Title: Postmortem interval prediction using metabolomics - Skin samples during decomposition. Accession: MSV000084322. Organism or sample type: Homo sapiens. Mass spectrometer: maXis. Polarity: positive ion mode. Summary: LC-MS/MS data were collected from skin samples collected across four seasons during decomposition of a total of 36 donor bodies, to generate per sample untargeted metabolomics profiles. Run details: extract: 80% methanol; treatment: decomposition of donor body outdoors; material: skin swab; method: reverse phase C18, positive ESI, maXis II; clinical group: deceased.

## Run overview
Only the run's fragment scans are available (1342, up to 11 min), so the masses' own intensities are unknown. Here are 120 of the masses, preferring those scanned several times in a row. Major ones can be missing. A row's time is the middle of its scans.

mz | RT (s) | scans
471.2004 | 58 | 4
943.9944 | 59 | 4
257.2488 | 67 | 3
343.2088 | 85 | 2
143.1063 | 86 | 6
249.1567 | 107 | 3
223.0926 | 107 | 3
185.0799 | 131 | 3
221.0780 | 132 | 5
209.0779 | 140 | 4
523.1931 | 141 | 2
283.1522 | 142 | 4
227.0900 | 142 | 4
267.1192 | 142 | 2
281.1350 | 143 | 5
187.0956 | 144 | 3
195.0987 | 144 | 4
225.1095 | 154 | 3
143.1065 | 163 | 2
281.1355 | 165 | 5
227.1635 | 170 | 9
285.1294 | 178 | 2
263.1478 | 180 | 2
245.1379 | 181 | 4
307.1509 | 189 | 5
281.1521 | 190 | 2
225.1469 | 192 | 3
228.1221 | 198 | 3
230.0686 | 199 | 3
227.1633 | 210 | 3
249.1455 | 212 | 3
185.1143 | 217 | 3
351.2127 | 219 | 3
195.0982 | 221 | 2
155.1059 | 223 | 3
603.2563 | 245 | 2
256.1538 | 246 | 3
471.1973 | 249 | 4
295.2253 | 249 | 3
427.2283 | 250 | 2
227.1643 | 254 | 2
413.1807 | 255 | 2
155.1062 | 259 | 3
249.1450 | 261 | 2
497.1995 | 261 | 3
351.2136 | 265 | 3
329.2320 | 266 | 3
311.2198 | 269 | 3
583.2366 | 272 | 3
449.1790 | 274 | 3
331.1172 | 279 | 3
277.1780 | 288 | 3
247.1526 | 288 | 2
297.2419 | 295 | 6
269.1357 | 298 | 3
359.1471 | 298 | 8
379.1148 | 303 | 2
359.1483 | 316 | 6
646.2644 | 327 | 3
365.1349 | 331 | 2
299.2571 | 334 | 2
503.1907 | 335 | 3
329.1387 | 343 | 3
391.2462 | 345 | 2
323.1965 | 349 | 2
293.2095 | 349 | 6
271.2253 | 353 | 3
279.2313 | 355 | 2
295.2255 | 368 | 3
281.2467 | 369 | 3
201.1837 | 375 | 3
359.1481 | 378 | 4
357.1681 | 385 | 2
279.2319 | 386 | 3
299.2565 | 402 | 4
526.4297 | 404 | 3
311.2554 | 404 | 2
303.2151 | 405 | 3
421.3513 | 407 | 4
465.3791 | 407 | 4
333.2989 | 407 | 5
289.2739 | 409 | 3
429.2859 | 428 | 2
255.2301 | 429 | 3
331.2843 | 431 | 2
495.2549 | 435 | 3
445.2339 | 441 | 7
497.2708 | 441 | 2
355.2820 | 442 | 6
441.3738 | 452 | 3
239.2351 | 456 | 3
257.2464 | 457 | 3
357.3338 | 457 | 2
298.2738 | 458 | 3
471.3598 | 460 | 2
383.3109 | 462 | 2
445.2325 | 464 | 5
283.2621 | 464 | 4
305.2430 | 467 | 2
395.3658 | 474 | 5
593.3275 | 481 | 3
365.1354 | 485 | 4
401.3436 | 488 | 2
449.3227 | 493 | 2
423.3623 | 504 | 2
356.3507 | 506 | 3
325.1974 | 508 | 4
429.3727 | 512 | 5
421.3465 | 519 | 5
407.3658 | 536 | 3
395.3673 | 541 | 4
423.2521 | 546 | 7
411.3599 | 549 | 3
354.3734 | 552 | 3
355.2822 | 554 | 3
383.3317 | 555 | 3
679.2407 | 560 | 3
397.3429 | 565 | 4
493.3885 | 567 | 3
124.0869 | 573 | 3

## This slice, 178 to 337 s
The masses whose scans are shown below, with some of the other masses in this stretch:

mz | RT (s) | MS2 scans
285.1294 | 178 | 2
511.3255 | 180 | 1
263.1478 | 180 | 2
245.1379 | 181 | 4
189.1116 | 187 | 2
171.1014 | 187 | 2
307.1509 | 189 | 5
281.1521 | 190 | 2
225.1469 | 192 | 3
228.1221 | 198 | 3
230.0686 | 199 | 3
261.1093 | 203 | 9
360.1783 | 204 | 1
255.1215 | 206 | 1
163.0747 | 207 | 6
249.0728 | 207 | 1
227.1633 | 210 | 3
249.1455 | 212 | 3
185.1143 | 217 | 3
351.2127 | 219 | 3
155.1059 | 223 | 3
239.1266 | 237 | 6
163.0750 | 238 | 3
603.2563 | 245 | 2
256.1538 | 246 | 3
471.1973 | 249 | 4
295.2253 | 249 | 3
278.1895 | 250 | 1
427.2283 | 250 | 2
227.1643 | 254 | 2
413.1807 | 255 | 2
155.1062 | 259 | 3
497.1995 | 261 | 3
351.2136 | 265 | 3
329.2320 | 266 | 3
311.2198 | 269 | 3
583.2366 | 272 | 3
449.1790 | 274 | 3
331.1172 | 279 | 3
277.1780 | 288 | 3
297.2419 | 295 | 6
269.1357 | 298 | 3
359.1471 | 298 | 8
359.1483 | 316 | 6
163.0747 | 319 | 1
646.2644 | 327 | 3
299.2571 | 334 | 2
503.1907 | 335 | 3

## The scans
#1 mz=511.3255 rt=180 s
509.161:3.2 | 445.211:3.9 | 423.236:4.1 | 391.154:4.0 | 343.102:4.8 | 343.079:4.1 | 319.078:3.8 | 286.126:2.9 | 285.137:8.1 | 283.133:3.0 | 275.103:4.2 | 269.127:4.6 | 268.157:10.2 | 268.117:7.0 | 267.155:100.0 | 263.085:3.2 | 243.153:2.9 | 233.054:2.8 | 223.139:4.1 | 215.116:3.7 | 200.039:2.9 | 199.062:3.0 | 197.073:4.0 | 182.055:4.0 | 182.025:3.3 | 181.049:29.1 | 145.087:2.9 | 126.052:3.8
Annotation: Composition C26H48NaO8+; not identified further.
Fragment ions:
423.236: C21H36NaO7+ (C5H12O lost)
267.155: C13H24NaO4+

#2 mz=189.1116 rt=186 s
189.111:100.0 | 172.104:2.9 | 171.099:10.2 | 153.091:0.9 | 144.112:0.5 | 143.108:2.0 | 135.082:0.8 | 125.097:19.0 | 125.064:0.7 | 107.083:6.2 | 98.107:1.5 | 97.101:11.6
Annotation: [M+H]+ of Azelaic acid (C9H16O4); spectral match. C(CCCC(=O)O)CCCC(=O)O.
Fragment ions:
189.111: precursor
153.091: C9H13O2+ (2 H2O lost)
143.108: C8H15O2+ (CH2O2 lost)
135.082: C9H11O+ (3 H2O lost)
125.097: C8H13O+ (CH2O2 + H2O lost)
97.101: C7H13+ (C2H4O4 lost)

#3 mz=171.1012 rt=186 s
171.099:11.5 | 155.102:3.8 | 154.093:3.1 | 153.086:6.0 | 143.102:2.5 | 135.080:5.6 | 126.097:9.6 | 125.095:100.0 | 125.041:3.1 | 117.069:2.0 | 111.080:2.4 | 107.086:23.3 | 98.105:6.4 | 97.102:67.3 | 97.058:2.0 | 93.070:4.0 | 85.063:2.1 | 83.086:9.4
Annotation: Comes out with scan 2, and the two masses fit one molecule, C9H16O4, as [M+H]+ there and [M+H-H2O]+ here. So this ion is probably C9H15O3+.
Fragment ions:
135.080: C9H11O+ (2 H2O lost)
125.095: C8H13O+ (CH2O2 lost)
107.086: C8H11+ (CH2O2 + H2O lost)
97.102: C7H13+ (C2H2O3 lost)
93.070: C7H9+ (C2H6O3 lost)
83.086: C6H11+ (C3H4O3 lost)

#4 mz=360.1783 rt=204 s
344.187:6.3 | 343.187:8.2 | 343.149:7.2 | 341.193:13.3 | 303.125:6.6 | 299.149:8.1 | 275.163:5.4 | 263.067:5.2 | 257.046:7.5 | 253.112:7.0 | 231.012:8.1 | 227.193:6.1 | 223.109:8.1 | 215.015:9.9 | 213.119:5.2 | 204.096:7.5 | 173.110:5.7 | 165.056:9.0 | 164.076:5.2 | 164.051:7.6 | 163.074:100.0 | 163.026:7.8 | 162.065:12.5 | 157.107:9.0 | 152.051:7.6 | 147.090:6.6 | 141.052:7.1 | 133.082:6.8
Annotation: Composition C20H26NO5+; not identified further. A better scan would help confirm this.
Fragment ions:
275.163: C17H23O3+ (C3H3NO2 lost)
165.056: C9H9O3+ (C11H17NO2 lost)
163.074: C10H11O2+ (C10H15NO3 lost)
152.051: C11H6N+

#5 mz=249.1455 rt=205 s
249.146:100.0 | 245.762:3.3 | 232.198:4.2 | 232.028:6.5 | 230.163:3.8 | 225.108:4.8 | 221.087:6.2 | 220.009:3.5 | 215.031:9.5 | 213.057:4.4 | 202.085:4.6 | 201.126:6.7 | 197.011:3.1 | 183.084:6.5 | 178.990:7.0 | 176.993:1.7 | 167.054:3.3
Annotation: Ion formula probably C15H21O3+. A better scan would help confirm this.

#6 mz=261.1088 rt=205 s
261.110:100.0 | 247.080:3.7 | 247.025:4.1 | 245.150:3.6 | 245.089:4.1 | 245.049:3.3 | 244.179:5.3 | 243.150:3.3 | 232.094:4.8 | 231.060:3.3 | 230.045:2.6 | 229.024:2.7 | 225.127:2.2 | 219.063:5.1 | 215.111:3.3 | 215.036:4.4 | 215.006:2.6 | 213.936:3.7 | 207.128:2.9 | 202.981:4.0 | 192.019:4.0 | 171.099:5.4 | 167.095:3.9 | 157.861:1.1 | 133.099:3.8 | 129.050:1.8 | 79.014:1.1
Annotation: Ion formula probably C13H18NaO4+. Another ion of the same compound would help confirm this.

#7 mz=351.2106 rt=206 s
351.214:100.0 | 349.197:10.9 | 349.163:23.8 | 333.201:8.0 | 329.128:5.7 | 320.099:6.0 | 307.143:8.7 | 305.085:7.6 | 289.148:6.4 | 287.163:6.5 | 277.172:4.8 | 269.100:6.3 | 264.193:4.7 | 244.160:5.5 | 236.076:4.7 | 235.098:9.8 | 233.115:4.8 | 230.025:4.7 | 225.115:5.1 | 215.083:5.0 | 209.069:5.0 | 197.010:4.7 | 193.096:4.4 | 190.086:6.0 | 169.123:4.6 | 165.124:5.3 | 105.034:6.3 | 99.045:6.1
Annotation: Ion formula probably C18H32NaO5+. Another ion of the same compound would help confirm this.

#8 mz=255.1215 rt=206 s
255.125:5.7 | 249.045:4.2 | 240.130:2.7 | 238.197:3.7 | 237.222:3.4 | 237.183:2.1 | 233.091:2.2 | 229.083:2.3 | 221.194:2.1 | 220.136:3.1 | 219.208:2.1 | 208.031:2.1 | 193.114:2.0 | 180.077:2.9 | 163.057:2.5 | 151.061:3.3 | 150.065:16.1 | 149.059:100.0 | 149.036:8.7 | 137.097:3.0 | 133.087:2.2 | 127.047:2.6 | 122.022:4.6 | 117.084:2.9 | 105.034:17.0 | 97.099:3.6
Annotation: Ion formula probably C13H19O5+. A better scan would help confirm this.
Fragment ions:
255.125: precursor
149.059: C9H9O2+ (C4H10O3 lost)
105.034: C7H5O+ (C6H14O4 lost)

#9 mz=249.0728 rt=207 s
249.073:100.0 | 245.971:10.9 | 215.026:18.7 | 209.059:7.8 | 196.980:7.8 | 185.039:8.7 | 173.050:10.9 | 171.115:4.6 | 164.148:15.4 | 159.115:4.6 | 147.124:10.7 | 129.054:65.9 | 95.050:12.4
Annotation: Ion formula probably C11H14NaO5+. Another ion of the same compound would help confirm this.

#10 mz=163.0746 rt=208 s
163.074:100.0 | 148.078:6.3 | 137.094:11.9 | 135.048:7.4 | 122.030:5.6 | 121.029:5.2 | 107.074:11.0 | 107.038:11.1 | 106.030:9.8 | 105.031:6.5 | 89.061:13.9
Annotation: Composition C10H11O2+; not identified further. A better scan would help confirm this.

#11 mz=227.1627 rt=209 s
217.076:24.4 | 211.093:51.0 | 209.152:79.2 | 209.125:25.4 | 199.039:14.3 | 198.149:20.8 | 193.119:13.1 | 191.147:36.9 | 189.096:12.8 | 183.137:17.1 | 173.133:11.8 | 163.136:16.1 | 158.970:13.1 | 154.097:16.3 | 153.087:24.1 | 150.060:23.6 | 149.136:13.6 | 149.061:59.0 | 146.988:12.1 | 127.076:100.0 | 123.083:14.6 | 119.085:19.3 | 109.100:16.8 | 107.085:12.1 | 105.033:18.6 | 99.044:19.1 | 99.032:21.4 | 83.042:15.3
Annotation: Ion formula probably C13H23O3+.

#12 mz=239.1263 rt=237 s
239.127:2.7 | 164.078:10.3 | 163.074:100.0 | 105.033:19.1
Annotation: Likely formula C13H18O4 ([M+H]+, ion C13H19O4+).
Fragment ions:
239.127: precursor
163.074: C10H11O2+ (C3H8O2 lost)
105.033: C7H5O+ (C6H14O3 lost)

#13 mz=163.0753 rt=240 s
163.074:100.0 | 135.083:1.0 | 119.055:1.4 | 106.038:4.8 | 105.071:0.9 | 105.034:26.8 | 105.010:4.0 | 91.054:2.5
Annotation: Composition C10H11O2+; not identified further. Possibly formed in the source.
Fragment ions:
163.074: precursor
105.034: C7H5O+ (C3H6O lost)
91.054: C7H7+ (C3H4O2 lost)

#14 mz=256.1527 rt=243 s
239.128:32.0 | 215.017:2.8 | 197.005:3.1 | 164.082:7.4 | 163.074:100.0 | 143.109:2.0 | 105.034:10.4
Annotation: Likely formula C13H18O4 ([M+NH4]+, ion C13H22NO4+).
Fragment ions:
239.128: C13H19O4+ (NH3 lost)
163.074: C10H11O2+
105.034: C7H5O+

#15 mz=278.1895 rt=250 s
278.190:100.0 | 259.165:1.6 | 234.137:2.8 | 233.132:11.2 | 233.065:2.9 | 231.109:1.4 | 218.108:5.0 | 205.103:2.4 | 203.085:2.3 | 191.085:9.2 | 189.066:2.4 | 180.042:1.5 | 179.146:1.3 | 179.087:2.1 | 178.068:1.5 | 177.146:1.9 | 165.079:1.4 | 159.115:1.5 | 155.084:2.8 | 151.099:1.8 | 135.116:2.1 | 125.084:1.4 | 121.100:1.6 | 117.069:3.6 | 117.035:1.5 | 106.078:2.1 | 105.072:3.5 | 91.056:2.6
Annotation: Composition C20H24N+; not identified further.
Fragment ions:
278.190: precursor
233.132: C18H17+ (C2H7N lost)
205.103: C16H13+ (C4H11N lost)
191.085: C15H11+ (C5H13N lost)
179.087: C14H11+ (C6H13N lost)
159.115: C12H15+ (C8H9N lost)
155.084: C12H11+ (C8H13N lost)
135.116: C10H15+ (C10H9N lost)
121.100: C9H13+ (C11H11N lost)
117.069: C9H9+ (C11H15N lost)

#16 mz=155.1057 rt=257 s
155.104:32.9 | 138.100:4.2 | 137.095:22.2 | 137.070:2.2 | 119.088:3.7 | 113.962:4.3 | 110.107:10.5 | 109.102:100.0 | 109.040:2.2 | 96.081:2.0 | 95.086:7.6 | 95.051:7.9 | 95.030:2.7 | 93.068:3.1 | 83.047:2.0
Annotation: Likely formula C9H14O2 ([M+H]+, ion C9H15O2+).
Fragment ions:
137.095: C9H13O+ (H2O lost)
109.102: C8H13+ (CH2O2 lost)
95.086: C7H11+ (C2H4O2 lost)
95.051: C6H7O+ (C3H8O lost)
Possible structures for C9H14O2 [M+H]+ (probability):
2-nonen-4-olide, CCCCCC1C=CC(=O)O1 43%
2-butan-2-yl-2,3-dihydropyran-6-one, CCC(C)C1CC=CC(=O)O1 5%
2-butyl-3-methyl-2H-furan-5-one, CCCCC1OC(=O)C=C1C 3%
none of these 49%

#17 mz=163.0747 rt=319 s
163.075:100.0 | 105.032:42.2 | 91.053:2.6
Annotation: Composition C10H11O2+; not identified further. Possibly formed in the source.
Fragment ions:
163.075: precursor
105.032: C7H5O+ (C3H6O lost)
91.053: C7H7+ (C3H4O2 lost)

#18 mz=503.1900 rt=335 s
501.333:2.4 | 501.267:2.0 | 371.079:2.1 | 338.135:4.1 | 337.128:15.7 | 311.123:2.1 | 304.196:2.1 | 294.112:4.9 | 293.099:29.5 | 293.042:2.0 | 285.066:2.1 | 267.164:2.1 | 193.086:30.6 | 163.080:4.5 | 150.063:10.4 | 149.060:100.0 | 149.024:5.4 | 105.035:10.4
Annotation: Likely formula C26H30O10 ([M+H]+, ion C26H31O10+).
Fragment ions:
337.128: C17H21O7+ (C9H10O3 lost)
193.086: C11H13O3+
149.060: C9H9O2+
149.024: C8H5O3+
105.035: C7H5O+
Possible structures for C26H30O10 [M+H]+ (probability):
O=C(CCC(=O)OCCOCCOC(=O)c1ccccc1)OCCOCCOC(=O)c1ccccc1 (in silico) 22%
none of these 78%

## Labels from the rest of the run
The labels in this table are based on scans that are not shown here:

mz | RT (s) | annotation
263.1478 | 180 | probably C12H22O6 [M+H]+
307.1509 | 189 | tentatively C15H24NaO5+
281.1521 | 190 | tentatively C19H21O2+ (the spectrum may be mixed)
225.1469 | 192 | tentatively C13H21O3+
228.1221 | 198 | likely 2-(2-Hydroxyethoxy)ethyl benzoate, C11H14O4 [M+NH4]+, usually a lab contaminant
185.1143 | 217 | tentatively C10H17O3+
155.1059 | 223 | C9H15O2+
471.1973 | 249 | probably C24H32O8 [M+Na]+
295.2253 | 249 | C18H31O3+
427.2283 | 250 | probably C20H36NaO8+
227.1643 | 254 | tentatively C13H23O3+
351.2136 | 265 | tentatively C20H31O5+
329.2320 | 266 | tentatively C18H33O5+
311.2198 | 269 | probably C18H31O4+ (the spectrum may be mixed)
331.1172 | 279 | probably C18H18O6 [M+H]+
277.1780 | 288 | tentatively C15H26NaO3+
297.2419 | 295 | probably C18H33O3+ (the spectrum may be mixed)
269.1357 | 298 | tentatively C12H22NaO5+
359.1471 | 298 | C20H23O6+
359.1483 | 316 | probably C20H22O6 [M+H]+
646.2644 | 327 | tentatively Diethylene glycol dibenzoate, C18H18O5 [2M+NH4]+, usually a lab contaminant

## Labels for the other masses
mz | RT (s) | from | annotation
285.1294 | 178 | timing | probably [M+Na]+ of the molecule that gives 263.1478 (C12H22O6)
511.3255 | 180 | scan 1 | C26H48NaO8+
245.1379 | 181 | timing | probably [M+H-H2O]+ of the molecule that gives 263.1478 (C12H22O6)
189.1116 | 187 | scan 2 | putatively Azelaic acid, C9H16O4 [M+H]+
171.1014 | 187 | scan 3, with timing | probably [M+H-H2O]+ of the molecule that gives 189.1116 (putatively Azelaic acid)
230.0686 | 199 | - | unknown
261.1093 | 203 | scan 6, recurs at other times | tentatively C13H18NaO4+ (perhaps background, or a peak's tail)
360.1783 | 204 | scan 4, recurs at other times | probably C20H26NO5+ (perhaps background, or a peak's tail)
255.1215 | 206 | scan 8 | tentatively C13H19O5+
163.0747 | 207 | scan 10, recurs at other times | probably C10H11O2+ (perhaps background, or a peak's tail)
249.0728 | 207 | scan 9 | tentatively C11H14NaO5+
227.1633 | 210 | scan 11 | tentatively C13H23O3+
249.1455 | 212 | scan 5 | tentatively C15H21O3+
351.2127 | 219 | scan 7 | tentatively C18H32NaO5+
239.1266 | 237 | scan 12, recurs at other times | probably C13H18O4 [M+H]+ (perhaps background, or a peak's tail)
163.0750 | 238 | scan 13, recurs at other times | C10H11O2+ (perhaps background, or a peak's tail)
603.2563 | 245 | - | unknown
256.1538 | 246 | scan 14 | probably C13H18O4 [M+NH4]+
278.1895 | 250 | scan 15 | C20H24N+
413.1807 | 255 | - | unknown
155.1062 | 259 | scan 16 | probably C9H14O2 [M+H]+
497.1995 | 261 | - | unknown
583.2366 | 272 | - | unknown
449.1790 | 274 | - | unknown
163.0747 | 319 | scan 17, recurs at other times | C10H11O2+ (perhaps background, or a peak's tail)
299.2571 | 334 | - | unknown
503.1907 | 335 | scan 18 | probably C26H30O10 [M+H]+

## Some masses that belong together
- At 180 s, 3 masses probably come from one molecule, C12H22O6: 263.1478 [M+H]+, 285.1294 [M+Na]+ and 245.1379 [M+H-H2O]+.
- At 187 s, 2 masses probably come from one molecule, putatively Azelaic acid (C9H16O4): 189.1116 [M+H]+ and 171.1014 [M+H-H2O]+.